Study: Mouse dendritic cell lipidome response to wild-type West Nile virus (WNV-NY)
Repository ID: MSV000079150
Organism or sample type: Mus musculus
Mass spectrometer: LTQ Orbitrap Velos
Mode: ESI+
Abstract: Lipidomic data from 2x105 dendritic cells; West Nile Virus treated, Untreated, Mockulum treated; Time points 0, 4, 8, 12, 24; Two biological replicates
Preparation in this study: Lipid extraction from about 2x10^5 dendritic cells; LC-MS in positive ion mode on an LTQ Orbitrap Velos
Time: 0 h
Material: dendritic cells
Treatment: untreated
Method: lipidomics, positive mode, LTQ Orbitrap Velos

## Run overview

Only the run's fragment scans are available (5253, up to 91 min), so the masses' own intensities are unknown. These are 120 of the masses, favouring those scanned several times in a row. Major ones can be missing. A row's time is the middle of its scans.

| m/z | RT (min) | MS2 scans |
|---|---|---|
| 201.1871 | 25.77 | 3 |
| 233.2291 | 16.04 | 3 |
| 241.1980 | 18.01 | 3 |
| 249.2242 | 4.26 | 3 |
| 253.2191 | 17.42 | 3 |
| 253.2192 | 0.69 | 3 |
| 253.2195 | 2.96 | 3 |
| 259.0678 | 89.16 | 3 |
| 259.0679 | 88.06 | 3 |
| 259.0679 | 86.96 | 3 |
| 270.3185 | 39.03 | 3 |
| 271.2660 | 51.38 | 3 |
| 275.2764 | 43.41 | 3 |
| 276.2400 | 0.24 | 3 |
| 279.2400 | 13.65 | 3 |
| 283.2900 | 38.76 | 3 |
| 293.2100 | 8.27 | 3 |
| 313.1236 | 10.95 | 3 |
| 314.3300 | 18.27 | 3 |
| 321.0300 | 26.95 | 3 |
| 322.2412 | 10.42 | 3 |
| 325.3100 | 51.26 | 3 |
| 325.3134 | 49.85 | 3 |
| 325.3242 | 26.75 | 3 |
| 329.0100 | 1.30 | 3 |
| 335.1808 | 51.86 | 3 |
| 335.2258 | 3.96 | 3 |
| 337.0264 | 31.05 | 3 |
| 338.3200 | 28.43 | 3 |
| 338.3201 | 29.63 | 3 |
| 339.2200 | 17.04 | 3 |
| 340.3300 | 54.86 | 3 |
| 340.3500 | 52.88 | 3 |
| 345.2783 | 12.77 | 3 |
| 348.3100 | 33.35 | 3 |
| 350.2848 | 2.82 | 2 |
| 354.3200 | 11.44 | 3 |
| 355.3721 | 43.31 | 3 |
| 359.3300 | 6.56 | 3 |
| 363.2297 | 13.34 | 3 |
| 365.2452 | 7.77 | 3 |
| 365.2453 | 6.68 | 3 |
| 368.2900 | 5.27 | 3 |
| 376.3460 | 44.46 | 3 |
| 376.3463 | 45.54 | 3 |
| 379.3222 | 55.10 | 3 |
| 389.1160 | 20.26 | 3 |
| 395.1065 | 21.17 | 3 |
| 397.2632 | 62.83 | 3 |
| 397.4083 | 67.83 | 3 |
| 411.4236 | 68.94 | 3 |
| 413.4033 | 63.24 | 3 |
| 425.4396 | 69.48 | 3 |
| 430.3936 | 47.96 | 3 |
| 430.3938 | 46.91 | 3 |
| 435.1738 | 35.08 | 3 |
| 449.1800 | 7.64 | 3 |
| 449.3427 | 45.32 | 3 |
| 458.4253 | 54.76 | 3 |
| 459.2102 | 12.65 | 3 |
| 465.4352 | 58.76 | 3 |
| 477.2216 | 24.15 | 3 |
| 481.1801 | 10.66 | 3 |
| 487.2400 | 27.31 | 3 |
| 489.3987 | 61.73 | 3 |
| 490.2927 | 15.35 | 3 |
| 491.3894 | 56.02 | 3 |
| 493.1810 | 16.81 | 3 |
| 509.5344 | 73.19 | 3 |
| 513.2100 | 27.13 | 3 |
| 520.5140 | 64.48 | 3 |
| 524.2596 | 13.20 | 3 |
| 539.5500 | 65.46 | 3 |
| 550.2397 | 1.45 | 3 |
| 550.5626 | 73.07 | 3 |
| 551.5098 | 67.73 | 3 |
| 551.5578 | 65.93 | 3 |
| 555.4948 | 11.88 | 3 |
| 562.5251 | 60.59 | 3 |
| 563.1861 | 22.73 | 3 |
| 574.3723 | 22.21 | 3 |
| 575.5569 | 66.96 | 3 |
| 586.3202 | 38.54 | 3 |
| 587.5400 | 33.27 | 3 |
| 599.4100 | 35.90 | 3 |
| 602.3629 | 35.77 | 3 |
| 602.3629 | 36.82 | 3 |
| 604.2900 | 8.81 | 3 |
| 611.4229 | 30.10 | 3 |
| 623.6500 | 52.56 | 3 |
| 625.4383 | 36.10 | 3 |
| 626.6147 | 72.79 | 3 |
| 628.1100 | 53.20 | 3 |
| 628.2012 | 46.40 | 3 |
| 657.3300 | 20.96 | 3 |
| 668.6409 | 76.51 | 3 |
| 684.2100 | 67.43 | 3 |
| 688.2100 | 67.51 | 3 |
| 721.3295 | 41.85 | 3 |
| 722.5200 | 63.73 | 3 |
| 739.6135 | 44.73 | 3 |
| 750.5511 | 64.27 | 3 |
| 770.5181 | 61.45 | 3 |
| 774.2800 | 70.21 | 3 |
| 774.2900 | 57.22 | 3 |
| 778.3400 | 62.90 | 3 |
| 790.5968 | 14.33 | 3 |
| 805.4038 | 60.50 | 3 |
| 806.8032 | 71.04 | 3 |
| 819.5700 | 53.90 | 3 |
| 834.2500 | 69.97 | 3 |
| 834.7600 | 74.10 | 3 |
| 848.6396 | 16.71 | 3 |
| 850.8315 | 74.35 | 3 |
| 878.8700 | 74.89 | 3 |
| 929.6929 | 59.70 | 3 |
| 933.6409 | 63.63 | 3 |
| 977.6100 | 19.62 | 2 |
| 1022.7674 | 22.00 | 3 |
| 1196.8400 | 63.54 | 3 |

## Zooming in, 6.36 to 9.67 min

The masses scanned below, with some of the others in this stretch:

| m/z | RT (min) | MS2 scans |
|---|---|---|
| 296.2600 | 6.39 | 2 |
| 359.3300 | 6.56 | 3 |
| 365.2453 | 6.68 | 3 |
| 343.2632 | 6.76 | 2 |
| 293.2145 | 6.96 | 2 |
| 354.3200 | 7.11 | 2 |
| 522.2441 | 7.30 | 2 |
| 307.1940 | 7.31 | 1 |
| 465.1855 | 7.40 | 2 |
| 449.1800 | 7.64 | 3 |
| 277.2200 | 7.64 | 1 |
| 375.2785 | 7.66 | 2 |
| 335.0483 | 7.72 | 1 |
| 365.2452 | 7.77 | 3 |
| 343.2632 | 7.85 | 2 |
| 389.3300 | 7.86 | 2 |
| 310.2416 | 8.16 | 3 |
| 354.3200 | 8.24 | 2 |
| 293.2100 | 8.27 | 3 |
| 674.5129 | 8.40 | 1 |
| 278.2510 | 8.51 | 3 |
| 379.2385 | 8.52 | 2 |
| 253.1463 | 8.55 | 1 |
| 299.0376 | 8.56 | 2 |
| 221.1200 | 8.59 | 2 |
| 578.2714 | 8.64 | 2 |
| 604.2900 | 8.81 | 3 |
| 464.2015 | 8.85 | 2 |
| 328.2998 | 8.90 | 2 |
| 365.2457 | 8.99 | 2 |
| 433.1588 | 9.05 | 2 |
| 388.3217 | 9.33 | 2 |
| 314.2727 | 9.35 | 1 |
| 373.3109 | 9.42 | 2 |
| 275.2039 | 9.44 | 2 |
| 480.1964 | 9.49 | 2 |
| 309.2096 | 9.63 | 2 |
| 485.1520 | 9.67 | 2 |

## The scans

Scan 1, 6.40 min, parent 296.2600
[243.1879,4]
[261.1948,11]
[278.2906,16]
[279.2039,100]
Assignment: Ion formula probably C18H34NO2+. This ion alone may not settle the call. Much of the strong signal is not assigned to this ion.

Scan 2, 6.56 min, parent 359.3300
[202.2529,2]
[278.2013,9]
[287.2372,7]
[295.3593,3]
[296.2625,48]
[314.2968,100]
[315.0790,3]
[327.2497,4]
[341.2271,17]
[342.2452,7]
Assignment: Candidate ion formulas, none certain: C20H43N2O3+ 0.27. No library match.

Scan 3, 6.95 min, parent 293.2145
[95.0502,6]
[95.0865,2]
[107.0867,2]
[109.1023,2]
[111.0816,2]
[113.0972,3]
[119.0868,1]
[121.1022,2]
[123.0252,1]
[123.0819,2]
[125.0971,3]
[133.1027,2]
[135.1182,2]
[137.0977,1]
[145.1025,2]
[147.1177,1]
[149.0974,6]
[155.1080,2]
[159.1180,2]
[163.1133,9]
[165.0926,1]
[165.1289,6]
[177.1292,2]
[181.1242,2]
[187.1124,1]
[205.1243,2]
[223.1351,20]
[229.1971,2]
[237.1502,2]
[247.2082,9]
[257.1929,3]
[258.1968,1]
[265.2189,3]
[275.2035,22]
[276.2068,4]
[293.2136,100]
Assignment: The ion is C18H29O3+. Confidence 0.99.

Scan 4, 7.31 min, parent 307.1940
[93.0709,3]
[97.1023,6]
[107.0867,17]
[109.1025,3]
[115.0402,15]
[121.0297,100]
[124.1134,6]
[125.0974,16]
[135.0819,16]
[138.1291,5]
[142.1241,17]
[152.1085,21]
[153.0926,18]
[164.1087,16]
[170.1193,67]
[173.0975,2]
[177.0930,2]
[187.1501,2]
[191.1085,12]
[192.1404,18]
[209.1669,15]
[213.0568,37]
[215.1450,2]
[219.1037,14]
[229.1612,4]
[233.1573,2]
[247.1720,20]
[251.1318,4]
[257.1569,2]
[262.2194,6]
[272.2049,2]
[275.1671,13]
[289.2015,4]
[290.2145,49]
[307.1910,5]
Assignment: Precursor loses CH4O to 275.1671, C2H4O2 to 247.1720. Ion formula probably C18H27O4+. Confidence 0.65.

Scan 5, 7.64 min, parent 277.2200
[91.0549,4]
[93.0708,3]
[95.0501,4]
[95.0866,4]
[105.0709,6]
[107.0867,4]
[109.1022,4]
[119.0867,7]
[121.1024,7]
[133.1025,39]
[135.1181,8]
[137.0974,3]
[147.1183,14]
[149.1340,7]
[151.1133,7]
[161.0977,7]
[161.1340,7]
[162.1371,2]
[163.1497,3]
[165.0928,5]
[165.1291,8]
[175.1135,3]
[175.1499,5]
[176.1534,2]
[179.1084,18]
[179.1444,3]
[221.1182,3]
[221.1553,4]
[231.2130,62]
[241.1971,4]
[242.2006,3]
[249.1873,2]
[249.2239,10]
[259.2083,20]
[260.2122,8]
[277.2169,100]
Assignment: Ion formula probably C18H29O2+. Confidence 0.80.

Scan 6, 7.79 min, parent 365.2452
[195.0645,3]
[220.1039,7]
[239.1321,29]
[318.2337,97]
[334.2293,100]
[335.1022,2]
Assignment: Candidate ion formulas, none certain: C20H33N2O4+ 0.69. If right, neutral C20H32N2O4, [M+H]+. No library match.

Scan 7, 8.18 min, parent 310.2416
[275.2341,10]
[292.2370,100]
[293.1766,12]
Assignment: Ion formula probably C18H32NO3+. This ion alone may not settle the call. Much of the strong signal is not assigned to this ion.

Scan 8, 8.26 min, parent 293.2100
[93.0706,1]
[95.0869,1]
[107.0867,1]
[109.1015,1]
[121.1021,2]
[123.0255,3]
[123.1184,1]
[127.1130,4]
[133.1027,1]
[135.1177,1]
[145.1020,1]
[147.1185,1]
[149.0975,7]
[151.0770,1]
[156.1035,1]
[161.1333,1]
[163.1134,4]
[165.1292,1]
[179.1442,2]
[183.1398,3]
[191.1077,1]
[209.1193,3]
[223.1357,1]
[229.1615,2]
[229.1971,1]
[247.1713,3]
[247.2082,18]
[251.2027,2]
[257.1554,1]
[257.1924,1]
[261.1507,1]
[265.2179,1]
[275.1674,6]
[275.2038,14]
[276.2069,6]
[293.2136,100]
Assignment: By mass alone: 123.1184 C9H15+, 107.0867 C8H11+, 93.0706 C7H9+. Formula: undetermined. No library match.

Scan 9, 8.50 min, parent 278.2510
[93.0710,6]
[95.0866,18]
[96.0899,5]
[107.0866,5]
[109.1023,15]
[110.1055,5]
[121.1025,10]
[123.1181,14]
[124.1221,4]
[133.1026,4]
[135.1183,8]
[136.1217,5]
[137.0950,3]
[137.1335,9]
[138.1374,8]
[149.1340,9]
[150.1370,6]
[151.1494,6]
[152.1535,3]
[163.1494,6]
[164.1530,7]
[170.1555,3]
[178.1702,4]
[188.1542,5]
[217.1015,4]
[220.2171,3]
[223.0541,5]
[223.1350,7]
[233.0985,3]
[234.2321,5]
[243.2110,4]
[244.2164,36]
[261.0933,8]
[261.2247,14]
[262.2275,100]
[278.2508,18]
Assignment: Precursor loses NH3 to 261.2247. The ion is C18H32NO+. A better scan would help confirm this.

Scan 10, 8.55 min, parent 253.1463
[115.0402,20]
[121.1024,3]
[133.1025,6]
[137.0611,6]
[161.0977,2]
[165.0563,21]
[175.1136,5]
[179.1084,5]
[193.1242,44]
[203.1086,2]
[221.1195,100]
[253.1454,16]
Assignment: C14H21O4+; most likely C14H20O4 as [M+H]+. No structure assigned. Confidence 0.96.
Chance of each structure for C14H20O4 [M+H]+: COC(=O)CCC(=O)C1=C(C)C(=O)CCC1(C)C (in silico): 9% | COC(=O)C1(C)CC2C(=O)CC1(C)C(=O)C2(C)C: 7% | something else: 84%

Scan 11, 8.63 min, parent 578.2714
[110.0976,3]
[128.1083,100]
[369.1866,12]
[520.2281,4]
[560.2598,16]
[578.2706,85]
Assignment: Precursor loses H2O to 560.2598. Candidate ion formulas, none certain: C33H41NO6P+ 0.84; C35H36N3O5+ 0.08. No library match.

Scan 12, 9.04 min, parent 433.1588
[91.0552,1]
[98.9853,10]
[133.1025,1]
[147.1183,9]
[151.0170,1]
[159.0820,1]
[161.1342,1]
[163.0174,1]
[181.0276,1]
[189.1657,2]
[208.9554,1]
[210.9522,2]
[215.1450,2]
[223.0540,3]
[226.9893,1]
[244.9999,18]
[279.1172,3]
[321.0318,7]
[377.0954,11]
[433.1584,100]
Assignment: Precursor loses C4H8 to 377.0954. By mass alone: 161.1342 C12H17+, 147.1183 C11H15+. Formula: undetermined. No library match.

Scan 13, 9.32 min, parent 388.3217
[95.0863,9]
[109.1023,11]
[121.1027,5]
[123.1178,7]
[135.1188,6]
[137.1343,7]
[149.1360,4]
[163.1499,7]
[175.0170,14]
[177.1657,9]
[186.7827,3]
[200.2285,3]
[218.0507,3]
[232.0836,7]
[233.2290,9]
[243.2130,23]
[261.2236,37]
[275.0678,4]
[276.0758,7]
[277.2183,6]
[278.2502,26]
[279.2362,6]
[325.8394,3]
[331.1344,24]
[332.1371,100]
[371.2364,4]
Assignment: By mass alone: 163.1499 C12H19+, 137.1343 C10H17+, 135.1188 C10H15+, 109.1023 C8H13+, 95.0863 C7H11+. Formula: undetermined. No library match.

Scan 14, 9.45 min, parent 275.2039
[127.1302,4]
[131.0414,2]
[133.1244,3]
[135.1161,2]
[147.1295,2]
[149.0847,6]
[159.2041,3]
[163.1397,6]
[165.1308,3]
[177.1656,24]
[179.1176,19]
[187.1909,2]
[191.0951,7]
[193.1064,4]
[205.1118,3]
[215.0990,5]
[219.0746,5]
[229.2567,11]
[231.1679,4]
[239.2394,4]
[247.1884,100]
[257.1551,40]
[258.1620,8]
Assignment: The ion is C18H27O2+. A better scan would help confirm this. Much of the strong signal is not assigned to this ion.

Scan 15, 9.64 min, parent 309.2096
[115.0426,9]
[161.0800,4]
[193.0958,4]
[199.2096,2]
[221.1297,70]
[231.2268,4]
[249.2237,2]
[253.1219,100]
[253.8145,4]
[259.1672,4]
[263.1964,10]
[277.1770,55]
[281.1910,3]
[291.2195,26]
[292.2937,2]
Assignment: The ion is C18H29O4+. A better scan would help confirm this. Much of the strong signal is not assigned to this ion.

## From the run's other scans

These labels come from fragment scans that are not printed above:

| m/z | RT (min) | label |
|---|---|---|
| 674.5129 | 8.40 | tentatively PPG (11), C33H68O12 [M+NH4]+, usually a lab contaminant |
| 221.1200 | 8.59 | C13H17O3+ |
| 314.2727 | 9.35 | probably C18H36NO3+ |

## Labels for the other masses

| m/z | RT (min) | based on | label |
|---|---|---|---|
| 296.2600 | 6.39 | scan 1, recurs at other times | tentatively C18H34NO2+ (the spectrum may be mixed) (perhaps background, or a peak's tail) |
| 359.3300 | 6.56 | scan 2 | not assigned |
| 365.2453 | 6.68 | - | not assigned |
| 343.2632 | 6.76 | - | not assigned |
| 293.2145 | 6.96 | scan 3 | C18H29O3+ |
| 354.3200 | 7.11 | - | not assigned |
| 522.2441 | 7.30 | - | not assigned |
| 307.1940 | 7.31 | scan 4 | tentatively C18H27O4+ |
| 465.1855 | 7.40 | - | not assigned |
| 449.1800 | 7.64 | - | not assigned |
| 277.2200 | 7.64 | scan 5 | tentatively C18H29O2+ |
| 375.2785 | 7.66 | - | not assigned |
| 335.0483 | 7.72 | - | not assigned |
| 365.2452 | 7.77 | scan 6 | not assigned |
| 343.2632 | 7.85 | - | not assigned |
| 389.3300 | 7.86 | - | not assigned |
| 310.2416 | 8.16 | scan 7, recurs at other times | tentatively C18H32NO3+ (the spectrum may be mixed) (perhaps background, or a peak's tail) |
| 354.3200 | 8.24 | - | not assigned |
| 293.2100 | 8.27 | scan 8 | not assigned |
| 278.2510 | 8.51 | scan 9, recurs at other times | probably C18H32NO+ (perhaps background, or a peak's tail) |
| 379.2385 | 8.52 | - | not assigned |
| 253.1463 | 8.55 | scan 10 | probably C14H20O4 [M+H]+ |
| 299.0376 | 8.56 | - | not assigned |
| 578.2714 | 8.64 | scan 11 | not assigned |
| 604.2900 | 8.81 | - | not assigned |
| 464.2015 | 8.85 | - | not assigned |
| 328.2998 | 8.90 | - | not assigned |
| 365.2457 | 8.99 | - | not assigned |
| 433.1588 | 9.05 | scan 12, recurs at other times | not assigned (perhaps background, or a peak's tail) |
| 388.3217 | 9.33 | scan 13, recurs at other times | not assigned (perhaps background, or a peak's tail) |
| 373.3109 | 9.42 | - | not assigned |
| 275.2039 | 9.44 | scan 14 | probably C18H27O2+ (the spectrum may be mixed) |
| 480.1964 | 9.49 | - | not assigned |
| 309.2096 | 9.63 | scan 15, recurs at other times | probably C18H29O4+ (the spectrum may be mixed) (perhaps background, or a peak's tail) |
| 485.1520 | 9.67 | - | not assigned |